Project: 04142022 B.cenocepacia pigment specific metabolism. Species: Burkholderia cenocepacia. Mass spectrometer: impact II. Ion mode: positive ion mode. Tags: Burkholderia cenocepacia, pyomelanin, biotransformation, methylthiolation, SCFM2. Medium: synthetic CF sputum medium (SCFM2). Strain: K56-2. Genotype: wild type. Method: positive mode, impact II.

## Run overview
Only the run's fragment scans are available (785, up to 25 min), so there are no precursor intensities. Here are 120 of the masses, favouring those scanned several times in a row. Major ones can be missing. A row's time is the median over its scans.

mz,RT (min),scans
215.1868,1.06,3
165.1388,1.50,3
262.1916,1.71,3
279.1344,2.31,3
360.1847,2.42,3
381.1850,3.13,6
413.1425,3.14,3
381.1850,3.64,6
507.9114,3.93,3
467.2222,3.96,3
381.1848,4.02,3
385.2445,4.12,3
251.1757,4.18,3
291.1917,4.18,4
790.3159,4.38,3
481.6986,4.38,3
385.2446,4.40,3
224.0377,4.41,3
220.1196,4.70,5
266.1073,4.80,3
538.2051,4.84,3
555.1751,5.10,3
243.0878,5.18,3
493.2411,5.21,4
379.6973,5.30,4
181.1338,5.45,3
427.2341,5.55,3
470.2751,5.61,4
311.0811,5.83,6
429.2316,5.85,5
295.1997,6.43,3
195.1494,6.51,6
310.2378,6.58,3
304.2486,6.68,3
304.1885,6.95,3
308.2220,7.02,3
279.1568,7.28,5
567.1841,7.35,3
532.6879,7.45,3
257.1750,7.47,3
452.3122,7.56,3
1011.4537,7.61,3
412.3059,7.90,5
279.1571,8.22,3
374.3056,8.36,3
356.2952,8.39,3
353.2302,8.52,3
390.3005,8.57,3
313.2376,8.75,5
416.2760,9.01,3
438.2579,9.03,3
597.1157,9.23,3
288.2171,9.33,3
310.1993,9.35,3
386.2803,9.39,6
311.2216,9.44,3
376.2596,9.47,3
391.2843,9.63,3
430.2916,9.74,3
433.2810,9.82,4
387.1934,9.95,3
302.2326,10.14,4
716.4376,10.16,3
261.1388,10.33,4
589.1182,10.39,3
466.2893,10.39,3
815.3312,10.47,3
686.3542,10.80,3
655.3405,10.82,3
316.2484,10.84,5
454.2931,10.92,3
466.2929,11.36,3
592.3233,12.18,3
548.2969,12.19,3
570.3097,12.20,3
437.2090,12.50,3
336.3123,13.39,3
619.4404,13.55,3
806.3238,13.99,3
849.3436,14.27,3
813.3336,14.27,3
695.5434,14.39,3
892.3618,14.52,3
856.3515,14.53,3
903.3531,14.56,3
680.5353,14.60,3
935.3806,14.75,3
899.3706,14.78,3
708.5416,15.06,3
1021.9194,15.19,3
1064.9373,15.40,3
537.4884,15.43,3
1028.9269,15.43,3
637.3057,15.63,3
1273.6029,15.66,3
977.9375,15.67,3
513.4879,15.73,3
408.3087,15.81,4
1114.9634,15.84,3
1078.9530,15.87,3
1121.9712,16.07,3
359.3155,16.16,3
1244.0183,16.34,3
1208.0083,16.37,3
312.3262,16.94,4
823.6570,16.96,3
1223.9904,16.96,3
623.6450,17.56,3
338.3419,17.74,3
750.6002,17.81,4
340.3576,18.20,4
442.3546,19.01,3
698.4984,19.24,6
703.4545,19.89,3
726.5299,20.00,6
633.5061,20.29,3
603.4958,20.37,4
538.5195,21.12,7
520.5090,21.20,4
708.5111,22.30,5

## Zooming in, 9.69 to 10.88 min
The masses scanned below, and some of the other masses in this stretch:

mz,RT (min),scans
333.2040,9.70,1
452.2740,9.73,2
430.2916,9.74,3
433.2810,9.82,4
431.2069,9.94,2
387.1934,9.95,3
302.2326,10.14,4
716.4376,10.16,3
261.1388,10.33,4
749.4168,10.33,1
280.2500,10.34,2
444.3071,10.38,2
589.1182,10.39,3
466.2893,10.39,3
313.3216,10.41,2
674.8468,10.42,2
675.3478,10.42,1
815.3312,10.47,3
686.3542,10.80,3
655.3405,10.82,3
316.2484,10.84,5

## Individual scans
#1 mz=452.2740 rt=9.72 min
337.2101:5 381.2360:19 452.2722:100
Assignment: Likely formula C21H39N3O6 ([M+Na]+, ion C21H39N3NaO6+). A better scan would help confirm this.
Peaks:
  m/z 452.2722 precursor
  m/z 381.2360 C18H34N2NaO5+
  m/z 337.2101 C16H30N2NaO4+

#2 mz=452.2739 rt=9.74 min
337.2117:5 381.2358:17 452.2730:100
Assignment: Likely formula C21H39N3O6 ([M+Na]+, ion C21H39N3NaO6+). A better scan would help confirm this.
Peaks:
  m/z 452.2730 precursor
  m/z 381.2358 C18H34N2NaO5+
  m/z 337.2117 C18H29N2O4+

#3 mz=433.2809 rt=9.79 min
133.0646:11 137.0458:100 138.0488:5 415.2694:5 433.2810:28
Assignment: Ion formula probably C23H37N4O4+.
Peaks:
  m/z 433.2810 precursor
  m/z 415.2694 C23H35N4O3+
  m/z 137.0458 C5H5N4O+
  m/z 133.0646 C9H9O+

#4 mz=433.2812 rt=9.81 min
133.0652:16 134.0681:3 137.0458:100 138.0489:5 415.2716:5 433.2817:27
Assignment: Ion formula probably C23H37N4O4+.
Peaks:
  m/z 433.2817 precursor
  m/z 415.2716 C23H35N4O3+
  m/z 137.0458 C5H5N4O+
  m/z 133.0652 C9H9O+

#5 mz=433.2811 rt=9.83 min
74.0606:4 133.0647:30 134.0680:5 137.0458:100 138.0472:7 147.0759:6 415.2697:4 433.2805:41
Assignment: Candidate ion formulas, none certain: C23H37N4O4+ 0.60. The first would be C23H36N4O4 as [M+H]+. Assuming C23H37N4O4+: assigned ions: 415.2697 C23H35N4O3+, 147.0759 C5H11N2O3+, 137.0458 C5H5N4O+, 133.0647 C9H9O+, 74.0606 C3H8NO+.

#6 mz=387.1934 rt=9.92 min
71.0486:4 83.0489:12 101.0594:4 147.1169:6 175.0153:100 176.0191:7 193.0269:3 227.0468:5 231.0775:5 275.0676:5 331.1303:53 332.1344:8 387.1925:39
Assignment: Precursor loses C4H8 to 331.1303. Fragments with one fitting formula: 147.1169 C11H15+, 83.0489 C5H7O+. Candidate ion formulas, none certain: C24H28NaO3+ 0.19.

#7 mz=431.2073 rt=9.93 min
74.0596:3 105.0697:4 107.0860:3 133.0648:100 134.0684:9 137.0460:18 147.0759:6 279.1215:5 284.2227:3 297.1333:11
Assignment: Likely formula C24H30O7 ([M+H]+, ion C24H31O7+).
Peaks:
  m/z 297.1333 C15H21O6+
  m/z 133.0648 C9H9O+
  m/z 105.0697 C8H9+

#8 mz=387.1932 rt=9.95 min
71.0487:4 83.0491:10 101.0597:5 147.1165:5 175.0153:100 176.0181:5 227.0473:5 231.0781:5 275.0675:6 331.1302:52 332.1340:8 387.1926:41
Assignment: Precursor loses C4H8 to 331.1302. Candidate ion formulas, none certain: C19H32O6P+ 0.62; C24H28NaO3+ 0.12. The first would be C19H31O6P as [M+H]+. Assuming C19H32O6P+: assigned ions: 331.1302 C15H24O6P+, 275.0675 C11H16O6P+, 231.0781 C10H16O4P+, 227.0473 C10H12O4P+, 175.0153 C6H8O4P+, 147.1165 C11H15+, 101.0597 C5H9O2+, 83.0491 C5H7O+.

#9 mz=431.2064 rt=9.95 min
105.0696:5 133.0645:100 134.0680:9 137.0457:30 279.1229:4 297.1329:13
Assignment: Likely formula C24H30O7 ([M+H]+, ion C24H31O7+).
Peaks:
  m/z 297.1329 C15H21O6+
  m/z 279.1229 C15H19O5+
  m/z 133.0645 C9H9O+
  m/z 105.0696 C8H9+

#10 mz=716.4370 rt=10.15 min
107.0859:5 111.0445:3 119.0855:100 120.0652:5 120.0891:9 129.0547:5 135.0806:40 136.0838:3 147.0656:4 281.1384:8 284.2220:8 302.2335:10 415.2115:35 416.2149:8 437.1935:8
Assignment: Fragments with one fitting formula: 135.0806 C9H11O+, 129.0547 C6H9O3+, 119.0855 C9H11+.

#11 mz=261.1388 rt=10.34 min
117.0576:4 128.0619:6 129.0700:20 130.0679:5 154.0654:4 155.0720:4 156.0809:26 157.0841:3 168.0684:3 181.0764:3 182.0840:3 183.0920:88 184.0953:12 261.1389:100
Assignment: [M+H]+ of C18H16N2; a weak lead is 2,5-dibenzylpyrazine, c1ccc(Cc2cnc(Cc3ccccc3)cn2)cc1 or something close to it.
Candidates for C18H16N2 [M+H]+, with the chance of each:
  2,5-dibenzylpyrazine, c1ccc(Cc2cnc(Cc3ccccc3)cn2)cc1 37%
  4,6-dibenzylpyrimidine, c1ccc(Cc2cc(Cc3ccccc3)ncn2)cc1 4%
  none of these 59%
Peaks:
  m/z 261.1389 precursor
  m/z 183.0920 C12H11N2+
  m/z 156.0809 C11H10N+
  m/z 154.0654 C11H8N+
  m/z 129.0700 C10H9+

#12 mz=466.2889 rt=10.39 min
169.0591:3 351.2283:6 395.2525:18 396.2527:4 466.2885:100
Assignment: Likely formula C22H41N3O6 ([M+Na]+, ion C22H41N3NaO6+). A better scan would help confirm this.
Peaks:
  m/z 466.2885 precursor
  m/z 395.2525 C19H36N2NaO5+
  m/z 351.2283 C19H31N2O4+
  m/z 169.0591 C5H10N2NaO3+

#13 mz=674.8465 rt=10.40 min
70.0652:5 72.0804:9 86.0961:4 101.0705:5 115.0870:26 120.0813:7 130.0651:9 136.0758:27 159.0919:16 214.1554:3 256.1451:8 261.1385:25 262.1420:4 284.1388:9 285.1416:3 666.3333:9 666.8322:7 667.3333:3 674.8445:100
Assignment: Fragments with one fitting formula: 159.0919 C10H11N2+, 136.0758 C8H10NO+, 130.0651 C9H8N+, 120.0813 C8H10N+, 115.0870 C5H11N2O+, 101.0705 C4H9N2O+, 86.0961 C5H12N+, 72.0804 C4H10N+, 70.0652 C4H8N+.

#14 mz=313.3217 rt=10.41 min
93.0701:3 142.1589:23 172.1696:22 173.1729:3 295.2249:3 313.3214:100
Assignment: Likely formula C19H40N2O ([M+H]+, ion C19H41N2O+). A better scan would help confirm this.
Peaks:
  m/z 313.3214 precursor
  m/z 172.1696 C10H22NO+
  m/z 142.1589 C9H20N+
  m/z 93.0701 C7H9+

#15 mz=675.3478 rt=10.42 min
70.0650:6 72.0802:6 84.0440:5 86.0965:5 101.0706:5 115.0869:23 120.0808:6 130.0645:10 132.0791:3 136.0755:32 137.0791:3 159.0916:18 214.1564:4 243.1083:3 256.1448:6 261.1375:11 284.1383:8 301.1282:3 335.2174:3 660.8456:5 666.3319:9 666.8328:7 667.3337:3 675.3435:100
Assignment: Fragments with one fitting formula: 159.0916 C10H11N2+, 136.0755 C8H10NO+, 120.0808 C8H10N+, 115.0869 C5H11N2O+, 101.0706 C4H9N2O+, 86.0965 C5H12N+, 84.0440 C4H6NO+, 70.0650 C4H8N+.

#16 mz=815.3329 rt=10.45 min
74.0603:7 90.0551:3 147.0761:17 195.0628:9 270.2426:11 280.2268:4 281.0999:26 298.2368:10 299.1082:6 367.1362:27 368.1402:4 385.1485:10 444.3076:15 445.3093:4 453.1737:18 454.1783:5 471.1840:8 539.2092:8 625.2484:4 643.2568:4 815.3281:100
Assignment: [M+Na]+ of C36H56O19, probably CC(O)CC(=O)OC(C)CC(=O)OC(C)CC(=O)OC(C)CC(=O)OC(C)CC(=O)OC(C)CC(=O)OC(C)CC(=O)OC(C)CC(=O)OC(C)CC(=O)O. A better scan would help confirm this.
Candidates for C36H56O19 [M+Na]+, with the chance of each:
  CC(O)CC(=O)OC(C)CC(=O)OC(C)CC(=O)OC(C)CC(=O)OC(C)CC(=O)OC(C)CC(=O)OC(C)CC(=O)OC(C)CC(=O)OC(C)CC(=O)O 73%
  none of these 27%
Peaks:
  m/z 815.3281 precursor
  m/z 643.2568 C28H44NaO15+
  m/z 539.2092 C24H36NaO12+
  m/z 471.1840 C20H32NaO11+
  m/z 453.1737 C20H30NaO10+
  m/z 385.1485 C18H25O9+
  m/z 367.1362 C16H24NaO8+
  m/z 281.0999 C12H18NaO6+
  m/z 195.0628 C8H12NaO4+

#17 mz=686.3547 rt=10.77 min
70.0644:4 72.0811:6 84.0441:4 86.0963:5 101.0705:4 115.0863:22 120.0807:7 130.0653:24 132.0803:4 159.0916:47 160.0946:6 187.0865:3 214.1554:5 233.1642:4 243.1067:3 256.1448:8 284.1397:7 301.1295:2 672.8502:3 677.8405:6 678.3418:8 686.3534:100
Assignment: Fragments with one fitting formula: 159.0916 C10H11N2+, 132.0803 C9H10N+, 130.0653 C9H8N+, 120.0807 C8H10N+, 115.0863 C5H11N2O+, 101.0705 C4H9N2O+, 86.0963 C5H12N+, 84.0441 C4H6NO+, 72.0811 C4H10N+.

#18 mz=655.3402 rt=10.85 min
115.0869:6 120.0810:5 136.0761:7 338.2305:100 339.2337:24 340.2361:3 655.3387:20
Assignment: Fragments with one fitting formula: 136.0761 C8H10NO+, 115.0869 C5H11N2O+.

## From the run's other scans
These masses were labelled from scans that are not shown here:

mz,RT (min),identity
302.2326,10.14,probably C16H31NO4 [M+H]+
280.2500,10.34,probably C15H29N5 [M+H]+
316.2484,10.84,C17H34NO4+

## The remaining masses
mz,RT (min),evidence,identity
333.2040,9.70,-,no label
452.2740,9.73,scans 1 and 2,probably C21H39N3O6 [M+Na]+
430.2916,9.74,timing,probably [M+H]+ of the molecule that gives 452.2740 (C21H39N3O6)
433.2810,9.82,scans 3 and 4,tentatively C23H37N4O4+
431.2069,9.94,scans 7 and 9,probably C24H30O7 [M+H]+
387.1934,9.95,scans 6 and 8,no label
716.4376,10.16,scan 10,no label
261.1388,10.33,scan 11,"tentatively 2,5-dibenzylpyrazine or an isomer, C18H16N2 [M+H]+"
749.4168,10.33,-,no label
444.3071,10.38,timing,probably [M+H]+ of the molecule that gives 466.2893 (C22H41N3O6)
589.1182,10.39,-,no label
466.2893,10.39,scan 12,probably C22H41N3O6 [M+Na]+
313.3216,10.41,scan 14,probably C19H40N2O [M+H]+
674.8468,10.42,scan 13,no label
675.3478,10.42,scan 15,no label
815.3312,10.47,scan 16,"likely CC(O)CC(=O)OC(C)CC(=O)OC(C)CC(=O)OC(C)CC(=O)OC(C)CC(=O)OC(C)CC(=O)OC(C)CC(=O)OC(C)CC(=O)OC(C)CC(=O)O, C36H56O19 [M+Na]+, usually a lab contaminant"
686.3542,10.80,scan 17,no label
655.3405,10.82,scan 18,no label

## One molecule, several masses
- At 9.73 min, 2 masses probably come from one molecule, C21H39N3O6: 452.2740 [M+Na]+ and 430.2916 [M+H]+.
- At 10.39 min, 2 masses probably come from one molecule, C22H41N3O6: 466.2893 [M+Na]+ and 444.3071 [M+H]+.